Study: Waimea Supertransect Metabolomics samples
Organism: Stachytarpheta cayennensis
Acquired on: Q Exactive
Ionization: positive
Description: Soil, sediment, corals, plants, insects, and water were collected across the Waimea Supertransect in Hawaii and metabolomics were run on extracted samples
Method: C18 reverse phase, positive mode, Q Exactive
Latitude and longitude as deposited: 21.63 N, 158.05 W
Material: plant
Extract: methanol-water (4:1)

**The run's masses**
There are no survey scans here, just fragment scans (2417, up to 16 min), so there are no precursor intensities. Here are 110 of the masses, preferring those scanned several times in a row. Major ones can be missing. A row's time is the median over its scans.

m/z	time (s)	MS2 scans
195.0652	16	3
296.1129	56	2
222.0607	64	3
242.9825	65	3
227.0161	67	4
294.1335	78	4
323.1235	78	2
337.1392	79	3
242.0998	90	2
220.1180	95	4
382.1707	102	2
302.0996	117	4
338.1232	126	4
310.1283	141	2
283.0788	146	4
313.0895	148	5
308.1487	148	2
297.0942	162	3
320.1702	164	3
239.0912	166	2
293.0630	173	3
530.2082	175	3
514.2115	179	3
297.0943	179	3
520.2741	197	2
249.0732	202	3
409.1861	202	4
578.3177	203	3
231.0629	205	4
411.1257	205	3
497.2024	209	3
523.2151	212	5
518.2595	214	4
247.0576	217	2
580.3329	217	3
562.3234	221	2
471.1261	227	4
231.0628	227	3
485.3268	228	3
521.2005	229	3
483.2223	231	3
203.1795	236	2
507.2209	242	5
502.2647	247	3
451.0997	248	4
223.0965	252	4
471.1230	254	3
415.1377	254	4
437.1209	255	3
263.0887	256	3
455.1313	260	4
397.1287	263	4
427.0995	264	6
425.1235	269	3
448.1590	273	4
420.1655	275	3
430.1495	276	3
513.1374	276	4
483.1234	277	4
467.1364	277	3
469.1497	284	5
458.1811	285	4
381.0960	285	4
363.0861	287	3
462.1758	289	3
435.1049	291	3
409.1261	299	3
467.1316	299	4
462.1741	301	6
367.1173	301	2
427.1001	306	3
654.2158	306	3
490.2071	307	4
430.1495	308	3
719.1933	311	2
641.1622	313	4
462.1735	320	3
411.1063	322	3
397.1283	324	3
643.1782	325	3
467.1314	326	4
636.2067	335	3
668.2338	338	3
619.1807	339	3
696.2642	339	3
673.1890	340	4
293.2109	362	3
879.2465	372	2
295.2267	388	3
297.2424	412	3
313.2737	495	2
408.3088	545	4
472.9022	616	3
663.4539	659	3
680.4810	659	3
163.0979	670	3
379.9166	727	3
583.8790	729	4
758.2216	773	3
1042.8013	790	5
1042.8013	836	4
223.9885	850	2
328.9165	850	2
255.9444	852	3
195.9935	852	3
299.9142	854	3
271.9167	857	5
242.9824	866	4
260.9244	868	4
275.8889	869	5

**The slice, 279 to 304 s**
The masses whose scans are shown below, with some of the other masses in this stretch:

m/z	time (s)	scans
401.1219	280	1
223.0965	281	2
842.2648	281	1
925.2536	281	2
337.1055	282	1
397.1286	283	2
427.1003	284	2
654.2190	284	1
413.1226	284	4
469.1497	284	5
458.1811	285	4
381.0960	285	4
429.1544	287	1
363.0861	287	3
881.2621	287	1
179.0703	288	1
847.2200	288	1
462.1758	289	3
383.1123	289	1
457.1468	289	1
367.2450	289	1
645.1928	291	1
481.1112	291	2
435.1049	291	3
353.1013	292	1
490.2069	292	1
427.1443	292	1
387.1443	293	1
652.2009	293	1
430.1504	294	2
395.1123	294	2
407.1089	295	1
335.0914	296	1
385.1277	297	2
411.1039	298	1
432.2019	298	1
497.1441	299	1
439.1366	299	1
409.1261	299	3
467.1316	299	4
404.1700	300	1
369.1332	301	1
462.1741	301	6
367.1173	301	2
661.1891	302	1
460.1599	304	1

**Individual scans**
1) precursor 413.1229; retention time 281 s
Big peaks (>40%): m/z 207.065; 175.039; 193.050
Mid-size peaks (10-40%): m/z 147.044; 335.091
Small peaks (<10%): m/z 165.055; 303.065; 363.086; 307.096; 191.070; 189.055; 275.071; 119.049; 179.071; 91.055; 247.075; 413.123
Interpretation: Fragment formulas: 207.065 C11H11O4+, 193.050 C10H9O4+, 175.039 C10H7O3+, 147.044 C9H7O2+. Ion formula probably C22H21O8+. Confidence 0.59.

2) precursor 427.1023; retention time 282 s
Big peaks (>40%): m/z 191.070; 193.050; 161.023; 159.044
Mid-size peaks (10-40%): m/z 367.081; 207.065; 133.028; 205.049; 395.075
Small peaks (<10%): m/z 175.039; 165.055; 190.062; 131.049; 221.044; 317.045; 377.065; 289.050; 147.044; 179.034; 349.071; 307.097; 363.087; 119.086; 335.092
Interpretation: Peaks explained: 193.050 C10H9O4+, 191.070 C11H11O3+, 161.023 C9H5O3+, 159.044 C10H7O2+. Ion formula probably C22H19O9+. Confidence 0.85.

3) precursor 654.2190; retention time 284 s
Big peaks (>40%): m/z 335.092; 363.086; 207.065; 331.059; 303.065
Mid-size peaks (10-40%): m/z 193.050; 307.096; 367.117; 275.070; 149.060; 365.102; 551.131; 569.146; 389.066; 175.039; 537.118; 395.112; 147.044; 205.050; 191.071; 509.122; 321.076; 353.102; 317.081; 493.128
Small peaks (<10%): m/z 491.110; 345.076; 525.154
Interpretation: Fragments: 363.086 C21H15O6+, 335.092 C20H15O5+. Ion C33H36NO13+, likely [M+NH4]+ of C33H32O13; structure open. Confidence 0.92.

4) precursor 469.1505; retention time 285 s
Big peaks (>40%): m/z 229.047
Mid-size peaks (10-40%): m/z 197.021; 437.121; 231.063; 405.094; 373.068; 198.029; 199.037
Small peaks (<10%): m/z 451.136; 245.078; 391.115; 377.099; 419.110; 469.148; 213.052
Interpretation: Peaks explained: 245.078 C10H9N6O2+, 231.063 C9H7N6O2+, 229.047 C9H5N6O2+. Formula only (level 4): ion C19H18FN10O4+; adduct uncertain.

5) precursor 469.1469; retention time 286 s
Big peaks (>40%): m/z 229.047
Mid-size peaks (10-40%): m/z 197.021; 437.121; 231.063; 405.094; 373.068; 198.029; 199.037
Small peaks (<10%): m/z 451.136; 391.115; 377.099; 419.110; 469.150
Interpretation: Ion formula probably C23H26NaO9+. Possibly formed in the source. Confidence 0.74.

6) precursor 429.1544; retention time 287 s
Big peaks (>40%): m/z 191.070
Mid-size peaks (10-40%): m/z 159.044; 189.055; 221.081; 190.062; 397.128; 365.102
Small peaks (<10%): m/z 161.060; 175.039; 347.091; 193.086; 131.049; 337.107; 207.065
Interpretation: Fragments: 191.070 C11H11O3+, 189.055 C11H9O3+, 159.044 C10H7O2+. Ion C23H25O8+, likely [M+H]+ of C23H24O8; structure open. Confidence 0.88.
Possible structures for C23H24O8 [M+H]+ (probability):
- COC(=O)C=Cc1ccc(OCOc2ccc(C=CC(=O)OC)cc2OC)c(OC)c1 (18%)
- COC(=O)C=Cc1cc(OC)c2c(c1)C(C(=O)OC)C(c1ccc(OC)c(OC)c1)O2 (7%)
- none of these (75%)

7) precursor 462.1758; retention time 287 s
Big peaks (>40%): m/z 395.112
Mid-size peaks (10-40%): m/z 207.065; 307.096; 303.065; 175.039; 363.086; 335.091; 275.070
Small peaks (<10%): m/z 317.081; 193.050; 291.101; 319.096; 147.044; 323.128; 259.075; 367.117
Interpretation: Fragment formulas: 395.112 C22H19O7+, 363.086 C21H15O6+, 207.065 C11H11O4+, 175.039 C10H7O3+. Ion C23H28NO9+, likely [M+NH4]+ of C23H24O9; structure open. Confidence 0.98.

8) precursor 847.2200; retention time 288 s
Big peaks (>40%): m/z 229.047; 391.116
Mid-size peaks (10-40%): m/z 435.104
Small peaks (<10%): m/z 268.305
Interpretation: Ion formula probably C44H40NaO16+. Another ion of the same compound would help confirm this. Confidence 0.61.

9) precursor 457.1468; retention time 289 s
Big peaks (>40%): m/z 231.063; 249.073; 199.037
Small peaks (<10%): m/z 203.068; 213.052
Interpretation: Ion C22H26NaO9+, likely [M+Na]+ of C22H26O9; structure open. Confidence 0.82.

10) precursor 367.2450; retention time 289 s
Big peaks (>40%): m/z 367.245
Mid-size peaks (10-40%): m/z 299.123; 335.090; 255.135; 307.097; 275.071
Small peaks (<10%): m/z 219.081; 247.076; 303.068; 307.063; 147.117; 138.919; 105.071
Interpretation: By mass alone: 147.117 C11H15+, 105.071 C8H9+.

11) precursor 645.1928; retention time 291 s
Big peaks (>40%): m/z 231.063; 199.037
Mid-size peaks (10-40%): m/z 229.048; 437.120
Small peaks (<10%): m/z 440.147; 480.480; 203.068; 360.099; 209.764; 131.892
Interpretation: Ion C33H34NaO12+, likely [M+Na]+ of C33H34O12; structure open. A better scan would help confirm this. Confidence 0.70.

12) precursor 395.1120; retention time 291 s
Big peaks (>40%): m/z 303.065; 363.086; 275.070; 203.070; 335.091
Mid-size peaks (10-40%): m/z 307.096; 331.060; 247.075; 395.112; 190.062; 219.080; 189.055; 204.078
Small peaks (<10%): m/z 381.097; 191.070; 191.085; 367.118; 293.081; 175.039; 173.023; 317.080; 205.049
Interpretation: Fragments: 363.086 C21H15O6+, 335.091 C20H15O5+, 307.096 C19H15O4+, 303.065 C19H11O4+, 275.070 C18H11O3+, 203.070 C12H11O3+. The ion is C22H19O7+. Confidence 0.94.

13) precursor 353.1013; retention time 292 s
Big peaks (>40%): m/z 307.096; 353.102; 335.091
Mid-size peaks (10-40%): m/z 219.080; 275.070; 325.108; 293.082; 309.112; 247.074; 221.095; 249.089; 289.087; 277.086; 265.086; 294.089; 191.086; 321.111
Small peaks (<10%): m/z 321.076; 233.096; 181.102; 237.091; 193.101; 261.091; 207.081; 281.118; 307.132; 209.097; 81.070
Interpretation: Assigned product ions: 307.096 C19H15O4+, 275.070 C18H11O3+, 219.080 C16H11O+. Ion C20H17O6+, likely [M+H]+ of C20H16O6; structure open. Confidence 0.82.

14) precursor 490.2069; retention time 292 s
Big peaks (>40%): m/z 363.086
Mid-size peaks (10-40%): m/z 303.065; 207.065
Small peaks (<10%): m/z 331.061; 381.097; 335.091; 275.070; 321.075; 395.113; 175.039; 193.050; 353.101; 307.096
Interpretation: Fragment formulas: 395.113 C22H19O7+, 207.065 C11H11O4+. Ion formula probably C25H32NO9+. Some main peaks are unassigned, so the spectrum may be mixed.

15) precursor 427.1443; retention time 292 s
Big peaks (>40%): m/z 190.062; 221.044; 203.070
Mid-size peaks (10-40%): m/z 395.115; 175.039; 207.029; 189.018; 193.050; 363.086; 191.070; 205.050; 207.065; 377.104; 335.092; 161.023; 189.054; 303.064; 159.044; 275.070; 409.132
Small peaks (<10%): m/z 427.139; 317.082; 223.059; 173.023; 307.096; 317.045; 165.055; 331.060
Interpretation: Likely calcium adduct ion: CaC17H29N3O5S+. Confidence 0.66.

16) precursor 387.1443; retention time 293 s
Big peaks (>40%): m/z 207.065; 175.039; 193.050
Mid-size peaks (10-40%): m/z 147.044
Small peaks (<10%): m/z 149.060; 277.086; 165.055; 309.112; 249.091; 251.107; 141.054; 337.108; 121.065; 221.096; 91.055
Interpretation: Fragments: 207.065 C11H11O4+, 193.050 C10H9O4+, 175.039 C10H7O3+. Ion C21H23O7+, likely [M+H]+ of C21H22O7; structure open. Confidence 0.77.

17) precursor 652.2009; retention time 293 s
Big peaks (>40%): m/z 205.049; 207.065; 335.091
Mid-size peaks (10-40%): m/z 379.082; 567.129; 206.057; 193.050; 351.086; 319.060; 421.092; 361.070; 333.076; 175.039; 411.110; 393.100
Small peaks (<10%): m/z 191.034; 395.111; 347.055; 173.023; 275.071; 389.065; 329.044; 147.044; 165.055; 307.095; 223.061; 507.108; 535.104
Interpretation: Fragments: 567.129 C32H23O10+, 421.092 C23H17O8+, 379.082 C21H15O7+, 207.065 C11H11O4+, 205.049 C11H9O4+, 193.050 C10H9O4+. Ion C33H34NO13+, likely [M+NH4]+ of C33H30O13; structure open. Confidence 0.88.

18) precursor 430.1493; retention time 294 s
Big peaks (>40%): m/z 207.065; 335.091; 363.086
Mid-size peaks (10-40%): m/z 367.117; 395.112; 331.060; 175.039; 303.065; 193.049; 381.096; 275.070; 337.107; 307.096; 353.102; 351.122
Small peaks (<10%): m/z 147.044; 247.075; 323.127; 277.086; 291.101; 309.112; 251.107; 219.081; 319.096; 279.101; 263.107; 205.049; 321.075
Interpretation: Assigned ions: 367.117 C21H19O6+, 207.065 C11H11O4+. The ion is C22H24NO8+.

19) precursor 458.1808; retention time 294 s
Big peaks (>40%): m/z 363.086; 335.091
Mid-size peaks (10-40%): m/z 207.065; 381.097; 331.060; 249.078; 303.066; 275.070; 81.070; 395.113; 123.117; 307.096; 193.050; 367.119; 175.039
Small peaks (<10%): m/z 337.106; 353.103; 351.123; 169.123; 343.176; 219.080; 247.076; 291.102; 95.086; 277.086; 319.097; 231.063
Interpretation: Assigned product ions: 381.097 C21H17O7+, 363.086 C21H15O6+, 207.065 C11H11O4+. The ion is C24H28NO8+. Confidence 0.91.

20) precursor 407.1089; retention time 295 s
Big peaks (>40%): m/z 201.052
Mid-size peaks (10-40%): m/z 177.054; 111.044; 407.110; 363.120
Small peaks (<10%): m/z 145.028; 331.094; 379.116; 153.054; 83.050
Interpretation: Ion formula probably C21H20NaO7+. Another ion of the same compound would help confirm this. Confidence 0.80.

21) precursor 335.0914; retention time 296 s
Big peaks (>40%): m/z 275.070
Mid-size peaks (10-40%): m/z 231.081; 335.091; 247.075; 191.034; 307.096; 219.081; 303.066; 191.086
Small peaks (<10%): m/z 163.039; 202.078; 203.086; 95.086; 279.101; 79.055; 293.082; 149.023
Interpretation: Appears at about the same time as scan 13, and together they fit one molecule, C20H16O6, as [M+H]+ there and [M+H-H2O]+ here. That would make the ion C20H15O5+.

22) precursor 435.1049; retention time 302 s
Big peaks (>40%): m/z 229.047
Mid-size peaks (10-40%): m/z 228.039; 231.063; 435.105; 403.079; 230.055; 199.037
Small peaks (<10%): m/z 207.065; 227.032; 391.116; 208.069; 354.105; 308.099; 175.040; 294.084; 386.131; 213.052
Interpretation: Fragment formulas: 403.079 C21H16NaO7+, 231.063 C11H12NaO4+, 229.047 C11H10NaO4+. The ion is C22H20NaO8+. Confidence 0.95.

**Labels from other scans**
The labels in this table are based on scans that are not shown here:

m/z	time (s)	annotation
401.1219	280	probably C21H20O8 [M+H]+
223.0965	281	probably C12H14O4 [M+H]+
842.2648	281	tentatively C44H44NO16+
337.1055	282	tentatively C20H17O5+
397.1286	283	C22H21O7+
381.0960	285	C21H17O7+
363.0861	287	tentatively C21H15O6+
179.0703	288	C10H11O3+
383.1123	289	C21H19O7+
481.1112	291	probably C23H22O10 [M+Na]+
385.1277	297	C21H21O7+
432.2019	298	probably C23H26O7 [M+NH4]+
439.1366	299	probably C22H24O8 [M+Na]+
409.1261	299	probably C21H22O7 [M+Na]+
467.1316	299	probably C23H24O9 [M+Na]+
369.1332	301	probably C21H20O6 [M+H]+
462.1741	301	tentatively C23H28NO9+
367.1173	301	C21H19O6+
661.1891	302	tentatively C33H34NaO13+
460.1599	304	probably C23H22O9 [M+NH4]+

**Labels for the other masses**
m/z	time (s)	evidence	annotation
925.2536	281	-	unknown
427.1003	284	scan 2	tentatively C22H19O9+
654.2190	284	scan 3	probably C33H32O13 [M+NH4]+
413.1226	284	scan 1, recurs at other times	tentatively C22H21O8+ (perhaps background, or a peak's tail)
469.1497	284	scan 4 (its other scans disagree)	C19H18FN10O4+
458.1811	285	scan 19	C24H28NO8+
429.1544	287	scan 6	probably C23H24O8 [M+H]+
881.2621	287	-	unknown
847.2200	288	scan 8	tentatively C44H40NaO16+
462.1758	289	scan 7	probably C23H24O9 [M+NH4]+
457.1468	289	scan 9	probably C22H26O9 [M+Na]+
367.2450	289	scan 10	unknown
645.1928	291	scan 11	probably C33H34O12 [M+Na]+
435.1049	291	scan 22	C22H20NaO8+
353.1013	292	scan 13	probably C20H16O6 [M+H]+
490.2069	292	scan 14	tentatively C25H32NO9+ (the spectrum may be mixed)
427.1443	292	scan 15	probably a calcium adduct ion
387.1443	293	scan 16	probably C21H22O7 [M+H]+
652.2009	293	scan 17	probably C33H30O13 [M+NH4]+
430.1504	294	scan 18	probably C22H24NO8+
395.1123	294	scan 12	C22H19O7+
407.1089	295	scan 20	tentatively C21H20NaO7+
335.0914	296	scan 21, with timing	probably [M+H-H2O]+ of the molecule that gives 353.1013 (C20H16O6)
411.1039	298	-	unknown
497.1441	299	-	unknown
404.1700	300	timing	probably [M+NH4]+ of the molecule that gives 409.1261 (C21H22O7)

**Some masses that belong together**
- At 292 s, 2 masses probably come from one molecule, C20H16O6: 353.1013 [M+H]+ and 335.0914 [M+H-H2O]+.
- At 299 s, 2 masses probably come from one molecule, C21H22O7: 409.1261 [M+Na]+ and 404.1700 [M+NH4]+.